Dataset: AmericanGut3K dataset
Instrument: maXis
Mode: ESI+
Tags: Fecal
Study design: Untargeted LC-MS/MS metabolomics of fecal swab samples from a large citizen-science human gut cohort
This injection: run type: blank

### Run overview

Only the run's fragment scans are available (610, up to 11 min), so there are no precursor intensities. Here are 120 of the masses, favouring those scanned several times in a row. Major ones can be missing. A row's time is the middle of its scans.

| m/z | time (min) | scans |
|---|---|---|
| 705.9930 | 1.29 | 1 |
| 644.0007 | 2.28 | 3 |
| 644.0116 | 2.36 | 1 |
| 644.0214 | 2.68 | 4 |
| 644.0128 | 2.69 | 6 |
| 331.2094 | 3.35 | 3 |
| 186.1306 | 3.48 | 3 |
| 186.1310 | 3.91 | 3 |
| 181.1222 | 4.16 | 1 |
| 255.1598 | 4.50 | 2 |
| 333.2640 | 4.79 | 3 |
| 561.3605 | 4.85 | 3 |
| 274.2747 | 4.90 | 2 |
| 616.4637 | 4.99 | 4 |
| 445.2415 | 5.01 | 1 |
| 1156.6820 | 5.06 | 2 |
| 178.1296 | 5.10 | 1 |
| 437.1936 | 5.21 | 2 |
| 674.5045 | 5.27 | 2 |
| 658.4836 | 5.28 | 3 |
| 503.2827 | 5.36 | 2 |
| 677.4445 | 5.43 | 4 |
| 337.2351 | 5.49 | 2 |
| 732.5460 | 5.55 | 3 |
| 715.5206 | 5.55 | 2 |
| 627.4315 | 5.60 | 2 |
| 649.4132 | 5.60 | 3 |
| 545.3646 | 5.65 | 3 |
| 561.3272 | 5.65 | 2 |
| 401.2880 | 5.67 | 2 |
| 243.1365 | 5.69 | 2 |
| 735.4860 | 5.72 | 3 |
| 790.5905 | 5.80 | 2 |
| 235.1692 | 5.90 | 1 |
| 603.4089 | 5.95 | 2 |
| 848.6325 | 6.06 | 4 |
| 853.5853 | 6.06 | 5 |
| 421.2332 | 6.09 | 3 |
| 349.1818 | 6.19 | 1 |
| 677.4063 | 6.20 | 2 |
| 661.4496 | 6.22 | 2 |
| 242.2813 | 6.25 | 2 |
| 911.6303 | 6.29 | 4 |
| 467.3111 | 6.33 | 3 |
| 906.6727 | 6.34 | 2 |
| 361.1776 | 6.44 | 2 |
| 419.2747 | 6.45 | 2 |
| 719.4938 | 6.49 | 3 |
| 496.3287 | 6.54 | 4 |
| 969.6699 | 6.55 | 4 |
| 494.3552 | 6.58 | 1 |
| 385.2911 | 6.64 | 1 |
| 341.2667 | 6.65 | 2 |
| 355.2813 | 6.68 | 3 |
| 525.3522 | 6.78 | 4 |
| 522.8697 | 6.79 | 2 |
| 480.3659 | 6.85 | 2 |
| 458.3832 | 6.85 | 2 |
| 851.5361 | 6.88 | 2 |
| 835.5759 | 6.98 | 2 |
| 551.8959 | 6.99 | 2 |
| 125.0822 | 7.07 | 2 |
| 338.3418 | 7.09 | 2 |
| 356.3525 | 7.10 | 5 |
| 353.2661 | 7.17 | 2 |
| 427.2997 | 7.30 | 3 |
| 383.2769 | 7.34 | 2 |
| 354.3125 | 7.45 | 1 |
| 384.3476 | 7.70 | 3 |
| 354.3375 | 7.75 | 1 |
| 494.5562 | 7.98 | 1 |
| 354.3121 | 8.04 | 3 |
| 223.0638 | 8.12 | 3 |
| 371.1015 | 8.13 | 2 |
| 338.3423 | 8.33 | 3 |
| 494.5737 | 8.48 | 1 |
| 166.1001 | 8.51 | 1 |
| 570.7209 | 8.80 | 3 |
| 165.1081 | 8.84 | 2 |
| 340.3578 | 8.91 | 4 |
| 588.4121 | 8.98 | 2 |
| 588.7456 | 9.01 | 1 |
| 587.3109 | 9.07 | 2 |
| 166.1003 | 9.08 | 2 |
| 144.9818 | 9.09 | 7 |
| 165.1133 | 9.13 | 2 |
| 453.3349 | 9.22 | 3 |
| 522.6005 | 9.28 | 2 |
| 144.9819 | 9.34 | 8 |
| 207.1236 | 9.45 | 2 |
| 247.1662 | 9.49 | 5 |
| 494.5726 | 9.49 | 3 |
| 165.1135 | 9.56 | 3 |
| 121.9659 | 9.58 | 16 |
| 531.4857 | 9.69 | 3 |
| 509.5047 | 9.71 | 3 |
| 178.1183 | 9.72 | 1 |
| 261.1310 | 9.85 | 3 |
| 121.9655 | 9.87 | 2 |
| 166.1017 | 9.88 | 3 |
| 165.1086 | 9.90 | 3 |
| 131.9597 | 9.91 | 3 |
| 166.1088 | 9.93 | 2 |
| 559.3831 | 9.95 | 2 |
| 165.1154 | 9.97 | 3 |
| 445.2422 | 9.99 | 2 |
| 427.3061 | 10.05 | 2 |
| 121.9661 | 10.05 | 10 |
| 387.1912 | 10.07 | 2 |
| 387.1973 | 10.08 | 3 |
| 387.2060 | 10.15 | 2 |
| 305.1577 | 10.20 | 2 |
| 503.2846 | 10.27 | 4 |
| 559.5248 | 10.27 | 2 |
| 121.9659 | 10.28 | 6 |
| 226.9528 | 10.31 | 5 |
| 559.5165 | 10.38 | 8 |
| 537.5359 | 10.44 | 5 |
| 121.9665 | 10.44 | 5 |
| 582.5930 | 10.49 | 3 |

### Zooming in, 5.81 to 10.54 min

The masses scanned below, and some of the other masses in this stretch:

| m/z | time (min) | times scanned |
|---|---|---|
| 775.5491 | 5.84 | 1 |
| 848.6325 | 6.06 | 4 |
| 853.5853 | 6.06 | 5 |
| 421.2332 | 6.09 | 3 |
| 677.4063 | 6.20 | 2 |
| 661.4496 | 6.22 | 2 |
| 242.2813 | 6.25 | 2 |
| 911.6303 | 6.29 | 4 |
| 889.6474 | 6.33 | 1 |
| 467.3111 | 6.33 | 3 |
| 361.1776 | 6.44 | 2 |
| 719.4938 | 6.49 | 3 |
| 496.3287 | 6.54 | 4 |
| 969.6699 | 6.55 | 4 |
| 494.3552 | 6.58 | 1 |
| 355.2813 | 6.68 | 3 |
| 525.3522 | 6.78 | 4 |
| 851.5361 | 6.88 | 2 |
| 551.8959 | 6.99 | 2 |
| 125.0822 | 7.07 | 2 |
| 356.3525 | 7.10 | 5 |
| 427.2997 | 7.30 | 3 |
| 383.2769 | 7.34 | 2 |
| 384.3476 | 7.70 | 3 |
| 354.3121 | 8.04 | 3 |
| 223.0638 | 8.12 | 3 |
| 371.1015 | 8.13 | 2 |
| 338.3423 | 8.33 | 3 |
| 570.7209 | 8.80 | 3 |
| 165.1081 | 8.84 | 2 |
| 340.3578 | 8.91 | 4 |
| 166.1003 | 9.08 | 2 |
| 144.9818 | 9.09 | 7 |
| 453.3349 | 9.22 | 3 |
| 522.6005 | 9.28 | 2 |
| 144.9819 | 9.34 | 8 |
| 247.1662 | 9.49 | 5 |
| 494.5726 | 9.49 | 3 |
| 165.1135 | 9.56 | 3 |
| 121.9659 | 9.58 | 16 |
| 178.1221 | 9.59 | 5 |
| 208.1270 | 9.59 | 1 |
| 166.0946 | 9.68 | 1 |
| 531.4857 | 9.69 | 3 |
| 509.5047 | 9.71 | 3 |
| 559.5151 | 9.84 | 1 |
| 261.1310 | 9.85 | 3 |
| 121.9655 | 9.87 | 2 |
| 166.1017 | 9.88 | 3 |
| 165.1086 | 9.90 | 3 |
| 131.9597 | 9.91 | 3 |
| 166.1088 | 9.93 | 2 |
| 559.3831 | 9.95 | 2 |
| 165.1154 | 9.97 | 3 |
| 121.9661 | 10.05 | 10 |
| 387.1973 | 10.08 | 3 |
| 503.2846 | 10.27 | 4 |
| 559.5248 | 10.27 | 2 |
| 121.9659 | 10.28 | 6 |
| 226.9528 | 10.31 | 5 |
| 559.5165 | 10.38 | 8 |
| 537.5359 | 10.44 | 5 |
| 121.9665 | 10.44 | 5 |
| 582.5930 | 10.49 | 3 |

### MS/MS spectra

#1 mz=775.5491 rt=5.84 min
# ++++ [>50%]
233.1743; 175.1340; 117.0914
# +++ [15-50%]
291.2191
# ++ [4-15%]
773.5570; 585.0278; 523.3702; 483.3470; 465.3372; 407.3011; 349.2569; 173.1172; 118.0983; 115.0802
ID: Fragments with one fitting formula: 173.1172 C9H17O3+, 118.0983 C4H12N3O+, 117.0914 C6H13O2+. No confident formula. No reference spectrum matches.

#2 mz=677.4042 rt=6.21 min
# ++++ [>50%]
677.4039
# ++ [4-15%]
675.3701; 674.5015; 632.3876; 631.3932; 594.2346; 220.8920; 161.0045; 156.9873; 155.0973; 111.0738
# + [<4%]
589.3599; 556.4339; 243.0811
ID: Tentative composition C32H62NaO13+. Another ion of the same compound would help confirm this.

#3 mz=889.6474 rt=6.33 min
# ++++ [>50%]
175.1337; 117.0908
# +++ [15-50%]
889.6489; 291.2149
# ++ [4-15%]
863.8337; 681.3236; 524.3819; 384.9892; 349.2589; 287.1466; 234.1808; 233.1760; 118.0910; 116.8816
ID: [M+H]+ of C45H92O16; best candidate, uncertain: CC(O)COC(C)COC(C)COC(C)COC(C)COC(C)COC(C)COC(C)COC(C)COC(C)COC(C)COC(C)COC(C)COC(C)COC(C)CO. A better scan would help confirm this.
Possible structures for C45H92O16 [M+H]+ (probability): 0.66 CC(O)COC(C)COC(C)COC(C)COC(C)COC(C)COC(C)COC(C)COC(C)COC(C)COC(C)COC(C)COC(C)COC(C)COC(C)CO | 0.34 other
Peak formulas, by exact mass: 889.6489 precursor | 349.2589 C18H37O6+ | 291.2149 C15H31O5+ | 287.1466 C14H23O6+ | 117.0908 C6H13O2+

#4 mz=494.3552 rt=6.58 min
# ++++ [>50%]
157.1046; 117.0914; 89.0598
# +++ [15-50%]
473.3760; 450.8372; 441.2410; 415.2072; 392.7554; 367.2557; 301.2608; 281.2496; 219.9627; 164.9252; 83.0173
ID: Fragments with one fitting formula: 117.0914 C6H13O2+, 89.0598 C4H9O2+. No confident formula. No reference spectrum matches.

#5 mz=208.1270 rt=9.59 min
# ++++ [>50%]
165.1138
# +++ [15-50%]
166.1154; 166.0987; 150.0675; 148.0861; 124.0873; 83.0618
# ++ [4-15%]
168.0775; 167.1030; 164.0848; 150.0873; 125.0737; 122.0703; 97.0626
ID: Ion formula C10H15N4O+; adduct and structure open. What was isolated is the M+1 isotope of that ion.

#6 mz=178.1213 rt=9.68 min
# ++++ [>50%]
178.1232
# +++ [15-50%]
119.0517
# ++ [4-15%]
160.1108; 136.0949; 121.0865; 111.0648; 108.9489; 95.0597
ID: Ion formula C11H16NO+; adduct and structure open. A better scan would help confirm this.

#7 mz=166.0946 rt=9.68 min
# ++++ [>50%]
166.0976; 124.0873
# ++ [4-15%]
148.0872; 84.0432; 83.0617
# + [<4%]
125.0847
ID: Likely formula C8H11N3O ([M+H]+, ion C8H12N3O+).
Possible structures for C8H11N3O [M+H]+ (probability): 0.08 CC(=O)Nc1ccc(C)c(N)n1 (in silico) | 0.04 CC(=O)Nc1cc(C)cc(N)n1 (in silico) | 0.03 CC(=O)Nc1nc(N)ccc1C (in silico) | 0.85 other
Peak formulas, by exact mass: 166.0976 precursor | 148.0872 C8H10N3+ (H2O lost) | 124.0873 C6H10N3+ (C2H2O lost) | 84.0432 C4H6NO+ (C4H6N2 lost)

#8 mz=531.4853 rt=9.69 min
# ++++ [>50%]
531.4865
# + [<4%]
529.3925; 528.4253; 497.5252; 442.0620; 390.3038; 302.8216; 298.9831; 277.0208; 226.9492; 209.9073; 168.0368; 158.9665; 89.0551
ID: Ion formula C32H64N2NaO2+; adduct and structure open. Another ion of the same compound would help confirm this.

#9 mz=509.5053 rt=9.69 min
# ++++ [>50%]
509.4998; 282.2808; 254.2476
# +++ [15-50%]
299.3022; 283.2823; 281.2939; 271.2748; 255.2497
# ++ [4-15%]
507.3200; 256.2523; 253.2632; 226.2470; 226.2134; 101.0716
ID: Tentative composition C32H65N2O2+. A better scan would help confirm this.

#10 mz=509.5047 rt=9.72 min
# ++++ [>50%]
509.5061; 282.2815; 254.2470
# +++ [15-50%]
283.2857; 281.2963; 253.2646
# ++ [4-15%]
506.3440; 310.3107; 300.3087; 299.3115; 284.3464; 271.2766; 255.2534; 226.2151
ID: Tentative composition C32H65N2O2+. A better scan would help confirm this.

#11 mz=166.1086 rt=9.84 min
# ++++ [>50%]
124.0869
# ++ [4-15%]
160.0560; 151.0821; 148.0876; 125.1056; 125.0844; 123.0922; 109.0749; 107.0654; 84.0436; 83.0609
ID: Tentative composition C7H12N5+. The call may need more than this one scan.
Possible structures for C7H11N5 [M+H]+ (probability): 0.15 2-(4,6-dimethylpyrimidin-2-yl)guanidine, Cc1cc(C)nc(N=C(N)N)n1 | 0.06 2-(2,6-dimethylpyrimidin-4-yl)guanidine, Cc1cc(N=C(N)N)nc(C)n1 | 0.79 other
Peak formulas, by exact mass: 124.0869 C6H10N3+ (CH2N2 lost) | 109.0749 C6H9N2+ (CH3N3 lost) | 83.0609 C4H7N2+ (C3H5N3 lost)

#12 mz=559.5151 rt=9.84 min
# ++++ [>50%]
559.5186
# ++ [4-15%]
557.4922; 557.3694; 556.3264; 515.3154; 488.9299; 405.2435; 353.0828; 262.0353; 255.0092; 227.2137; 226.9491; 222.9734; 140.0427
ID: Tentative composition C34H68N2NaO2+. Another ion of the same compound would help confirm this.

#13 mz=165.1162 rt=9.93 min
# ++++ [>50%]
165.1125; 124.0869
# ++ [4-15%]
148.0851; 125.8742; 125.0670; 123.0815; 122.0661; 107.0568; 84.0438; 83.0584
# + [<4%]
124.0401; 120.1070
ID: No confident formula. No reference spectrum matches.

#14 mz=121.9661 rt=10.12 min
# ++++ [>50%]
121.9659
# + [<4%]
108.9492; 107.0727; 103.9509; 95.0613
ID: Likely inorganic or metal-containing ion.

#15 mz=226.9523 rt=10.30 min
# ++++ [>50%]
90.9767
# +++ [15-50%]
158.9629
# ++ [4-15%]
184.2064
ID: Likely salt cluster ion.

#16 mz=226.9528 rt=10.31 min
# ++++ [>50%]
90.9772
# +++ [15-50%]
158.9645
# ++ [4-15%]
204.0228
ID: Likely salt cluster ion. A better scan would help confirm this.

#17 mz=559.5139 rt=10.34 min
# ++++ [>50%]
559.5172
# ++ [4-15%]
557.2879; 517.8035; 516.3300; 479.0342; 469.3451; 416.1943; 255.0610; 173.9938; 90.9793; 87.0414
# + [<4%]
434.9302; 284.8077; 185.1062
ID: Tentative composition C34H68N2NaO2+. Another ion of the same compound would help confirm this.

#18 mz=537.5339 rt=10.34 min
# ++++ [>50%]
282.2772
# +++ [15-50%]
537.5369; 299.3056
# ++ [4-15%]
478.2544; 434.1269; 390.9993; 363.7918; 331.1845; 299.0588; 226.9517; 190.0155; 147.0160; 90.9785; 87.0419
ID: Likely formula C34H68N2O2 ([M+H]+, ion C34H69N2O2+). Class: Fatty Acyls.
Possible structures for C34H68N2O2 [M+H]+ (probability): 0.38 N-[2-(hexadecanoylamino)ethyl]hexadecanamide, CCCCCCCCCCCCCCCC(=O)NCCNC(=O)CCCCCCCCCCCCCCC | 0.62 other
Peak formulas, by exact mass: 537.5369 precursor | 299.3056 C18H39N2O+ | 282.2772 C18H36NO+

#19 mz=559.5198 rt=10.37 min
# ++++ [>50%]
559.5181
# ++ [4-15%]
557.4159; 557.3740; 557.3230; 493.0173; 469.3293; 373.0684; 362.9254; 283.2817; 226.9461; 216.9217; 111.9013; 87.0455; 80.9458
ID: Comes out with scan 18, and the two masses fit one molecule, C34H68N2O2, as [M+H]+ there and [M+Na]+ here. So this ion is probably C34H68N2NaO2+.

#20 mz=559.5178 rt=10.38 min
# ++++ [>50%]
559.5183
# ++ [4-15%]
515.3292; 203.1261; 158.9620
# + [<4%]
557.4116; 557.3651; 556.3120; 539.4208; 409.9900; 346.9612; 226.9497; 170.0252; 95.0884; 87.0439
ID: Appears at about the same time as scan 18, and together they fit one molecule, C34H68N2O2, as [M+H]+ there and [M+Na]+ here. So this ion is probably C34H68N2NaO2+.

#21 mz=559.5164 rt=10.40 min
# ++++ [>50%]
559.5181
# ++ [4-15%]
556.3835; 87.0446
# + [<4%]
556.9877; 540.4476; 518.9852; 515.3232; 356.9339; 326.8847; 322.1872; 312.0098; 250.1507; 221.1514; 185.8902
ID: Appears at about the same time as scan 18, and together they fit one molecule, C34H68N2O2, as [M+H]+ there and [M+Na]+ here. That would make the ion C34H68N2NaO2+.

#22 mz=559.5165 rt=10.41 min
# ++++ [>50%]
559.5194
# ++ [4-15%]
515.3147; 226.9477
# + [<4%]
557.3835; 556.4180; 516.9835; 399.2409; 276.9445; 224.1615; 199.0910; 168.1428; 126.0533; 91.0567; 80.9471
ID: Comes out with scan 18, and the two masses fit one molecule, C34H68N2O2, as [M+H]+ there and [M+Na]+ here. That would make the ion C34H68N2NaO2+.

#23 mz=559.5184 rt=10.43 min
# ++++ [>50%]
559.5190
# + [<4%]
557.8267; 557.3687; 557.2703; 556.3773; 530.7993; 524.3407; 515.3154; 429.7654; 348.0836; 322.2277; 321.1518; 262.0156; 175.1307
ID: Comes out with scan 18, and the two masses fit one molecule, C34H68N2O2, as [M+H]+ there and [M+Na]+ here. That would make the ion C34H68N2NaO2+.

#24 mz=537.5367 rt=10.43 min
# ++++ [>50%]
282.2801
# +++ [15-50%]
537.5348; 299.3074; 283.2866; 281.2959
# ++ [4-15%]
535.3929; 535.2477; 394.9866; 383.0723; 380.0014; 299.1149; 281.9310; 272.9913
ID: [M+H]+ of C34H68N2O2; a weak lead is N-[2-(hexadecanoylamino)ethyl]hexadecanamide, CCCCCCCCCCCCCCCC(=O)NCCNC(=O)CCCCCCCCCCCCCCC or something close to it.
Peak formulas, by exact mass: 537.5348 precursor | 282.2801 C18H36NO+ | 281.2959 C18H37N2+

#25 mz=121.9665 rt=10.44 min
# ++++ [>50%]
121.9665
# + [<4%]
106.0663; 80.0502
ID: Likely inorganic or metal-containing ion. A better scan would help confirm this.

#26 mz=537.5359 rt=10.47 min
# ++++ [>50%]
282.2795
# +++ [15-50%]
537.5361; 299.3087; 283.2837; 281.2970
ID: Likely formula C34H68N2O2 ([M+H]+, ion C34H69N2O2+). A better scan would help confirm this.
Possible structures for C34H68N2O2 [M+H]+ (probability): 0.45 N-[2-(hexadecanoylamino)ethyl]hexadecanamide, CCCCCCCCCCCCCCCC(=O)NCCNC(=O)CCCCCCCCCCCCCCC | 0.55 other
Peak formulas, by exact mass: 537.5361 precursor | 282.2795 C18H36NO+

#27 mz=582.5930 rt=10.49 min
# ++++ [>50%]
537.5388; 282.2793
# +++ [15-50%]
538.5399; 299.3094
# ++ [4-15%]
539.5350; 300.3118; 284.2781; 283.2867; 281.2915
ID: [M+NH4]+ of C36H72N2O2; a weak lead is N-[2-(hexadecanoylamino)ethyl]octadecanamide, CCCCCCCCCCCCCCCCCC(=O)NCCNC(=O)CCCCCCCCCCCCCCC or something close to it. A better scan would help confirm this.
Peak formulas, by exact mass: 282.2793 C18H36NO+

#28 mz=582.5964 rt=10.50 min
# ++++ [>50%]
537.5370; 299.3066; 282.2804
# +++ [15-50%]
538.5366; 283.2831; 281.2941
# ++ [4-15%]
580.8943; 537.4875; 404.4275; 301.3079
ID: [M+NH4]+ of C36H72N2O2; a weak lead is N-[2-(hexadecanoylamino)ethyl]octadecanamide, CCCCCCCCCCCCCCCCCC(=O)NCCNC(=O)CCCCCCCCCCCCCCC or something close to it.
Peak formulas, by exact mass: 537.5370 C34H69N2O2+ (C2H7N lost) | 299.3066 C18H39N2O+ | 281.2941 C18H37N2+

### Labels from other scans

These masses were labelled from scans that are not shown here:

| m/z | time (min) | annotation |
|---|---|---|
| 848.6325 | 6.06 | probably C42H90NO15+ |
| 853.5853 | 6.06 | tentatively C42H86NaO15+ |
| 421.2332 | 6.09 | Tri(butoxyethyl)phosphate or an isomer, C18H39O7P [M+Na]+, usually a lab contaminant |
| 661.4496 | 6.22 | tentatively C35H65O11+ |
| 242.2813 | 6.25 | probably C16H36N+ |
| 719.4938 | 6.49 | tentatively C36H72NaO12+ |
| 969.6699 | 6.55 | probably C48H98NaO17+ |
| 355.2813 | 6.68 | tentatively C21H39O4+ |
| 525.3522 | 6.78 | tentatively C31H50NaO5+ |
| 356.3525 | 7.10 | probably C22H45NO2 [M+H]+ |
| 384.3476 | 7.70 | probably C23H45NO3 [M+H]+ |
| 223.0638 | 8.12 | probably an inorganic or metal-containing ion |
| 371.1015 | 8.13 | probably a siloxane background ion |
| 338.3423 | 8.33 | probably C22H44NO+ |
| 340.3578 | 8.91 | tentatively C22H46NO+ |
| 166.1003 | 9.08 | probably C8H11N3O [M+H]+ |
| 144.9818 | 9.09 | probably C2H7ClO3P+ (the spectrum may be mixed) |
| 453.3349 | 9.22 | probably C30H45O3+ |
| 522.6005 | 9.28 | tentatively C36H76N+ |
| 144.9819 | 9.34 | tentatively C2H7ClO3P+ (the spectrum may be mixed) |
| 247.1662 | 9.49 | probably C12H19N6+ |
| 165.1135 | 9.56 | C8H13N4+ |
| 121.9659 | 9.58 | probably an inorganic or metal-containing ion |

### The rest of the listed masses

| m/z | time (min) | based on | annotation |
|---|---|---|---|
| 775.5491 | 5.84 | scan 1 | unknown |
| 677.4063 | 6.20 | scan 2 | tentatively C32H62NaO13+ |
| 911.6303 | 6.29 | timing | probably [M+Na]+ of the molecule that gives 889.6474 (C45H92O16), usually a lab contaminant |
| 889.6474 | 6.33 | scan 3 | tentatively CC(O)COC(C)COC(C)COC(C)COC(C)COC(C)COC(C)COC(C)COC(C)COC(C)COC(C)COC(C)COC(C)COC(C)COC(C)CO, C45H92O16 [M+H]+, usually a lab contaminant |
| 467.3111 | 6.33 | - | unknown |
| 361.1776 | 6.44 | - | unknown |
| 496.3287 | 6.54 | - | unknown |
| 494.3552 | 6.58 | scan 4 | unknown |
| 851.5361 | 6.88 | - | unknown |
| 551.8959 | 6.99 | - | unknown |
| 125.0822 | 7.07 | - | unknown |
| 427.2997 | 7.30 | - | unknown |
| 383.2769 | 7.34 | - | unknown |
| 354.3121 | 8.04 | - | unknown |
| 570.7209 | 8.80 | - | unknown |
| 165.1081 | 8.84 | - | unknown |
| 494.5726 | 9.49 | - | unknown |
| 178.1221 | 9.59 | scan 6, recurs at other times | probably C11H16NO+ (perhaps background, or a peak's tail) |
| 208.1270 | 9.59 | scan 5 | perhaps an isotope peak of C10H15N4O+ |
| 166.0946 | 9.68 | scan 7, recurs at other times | probably C8H11N3O [M+H]+ (perhaps background, or a peak's tail) |
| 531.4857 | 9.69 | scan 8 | probably C32H64N2NaO2+ |
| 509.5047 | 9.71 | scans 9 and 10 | tentatively C32H65N2O2+ |
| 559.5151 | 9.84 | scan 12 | tentatively C34H68N2NaO2+ |
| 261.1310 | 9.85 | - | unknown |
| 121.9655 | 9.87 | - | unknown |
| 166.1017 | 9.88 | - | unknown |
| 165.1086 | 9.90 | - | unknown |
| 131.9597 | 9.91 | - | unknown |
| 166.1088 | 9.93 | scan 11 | tentatively C7H12N5+ |
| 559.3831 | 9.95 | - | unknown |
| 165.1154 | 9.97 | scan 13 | unknown |
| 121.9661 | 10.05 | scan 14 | probably an inorganic or metal-containing ion |
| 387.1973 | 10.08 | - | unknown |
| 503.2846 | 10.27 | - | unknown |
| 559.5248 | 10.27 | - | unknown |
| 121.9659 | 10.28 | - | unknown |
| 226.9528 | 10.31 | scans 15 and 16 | probably a salt cluster ion |
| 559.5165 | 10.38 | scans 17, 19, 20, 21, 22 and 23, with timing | probably [M+Na]+ of the molecule that gives 537.5359 (tentatively N-[2-(hexadecanoylamino)ethyl]hexadecanamide or an isomer), usually a lab contaminant |
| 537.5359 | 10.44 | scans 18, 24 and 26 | tentatively N-[2-(hexadecanoylamino)ethyl]hexadecanamide or an isomer, C34H68N2O2 [M+H]+, usually a lab contaminant |
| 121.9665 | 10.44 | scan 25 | probably an inorganic or metal-containing ion |
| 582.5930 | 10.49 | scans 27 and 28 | tentatively N-[2-(hexadecanoylamino)ethyl]octadecanamide or an isomer, C36H72N2O2 [M+NH4]+, usually a lab contaminant |

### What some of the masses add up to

- At 6.33 min, 2 masses probably come from one molecule, tentatively CC(O)COC(C)COC(C)COC(C)COC(C)COC(C)COC(C)COC(C)COC(C)COC(C)COC(C)COC(C)COC(C)COC(C)COC(C)CO (C45H92O16), usually a lab contaminant: 889.6474 [M+H]+ and 911.6303 [M+Na]+.
- At 10.44 min, 2 masses probably come from one molecule, tentatively N-[2-(hexadecanoylamino)ethyl]hexadecanamide or an isomer (C34H68N2O2), usually a lab contaminant: 537.5359 [M+H]+ and 559.5165 [M+Na]+.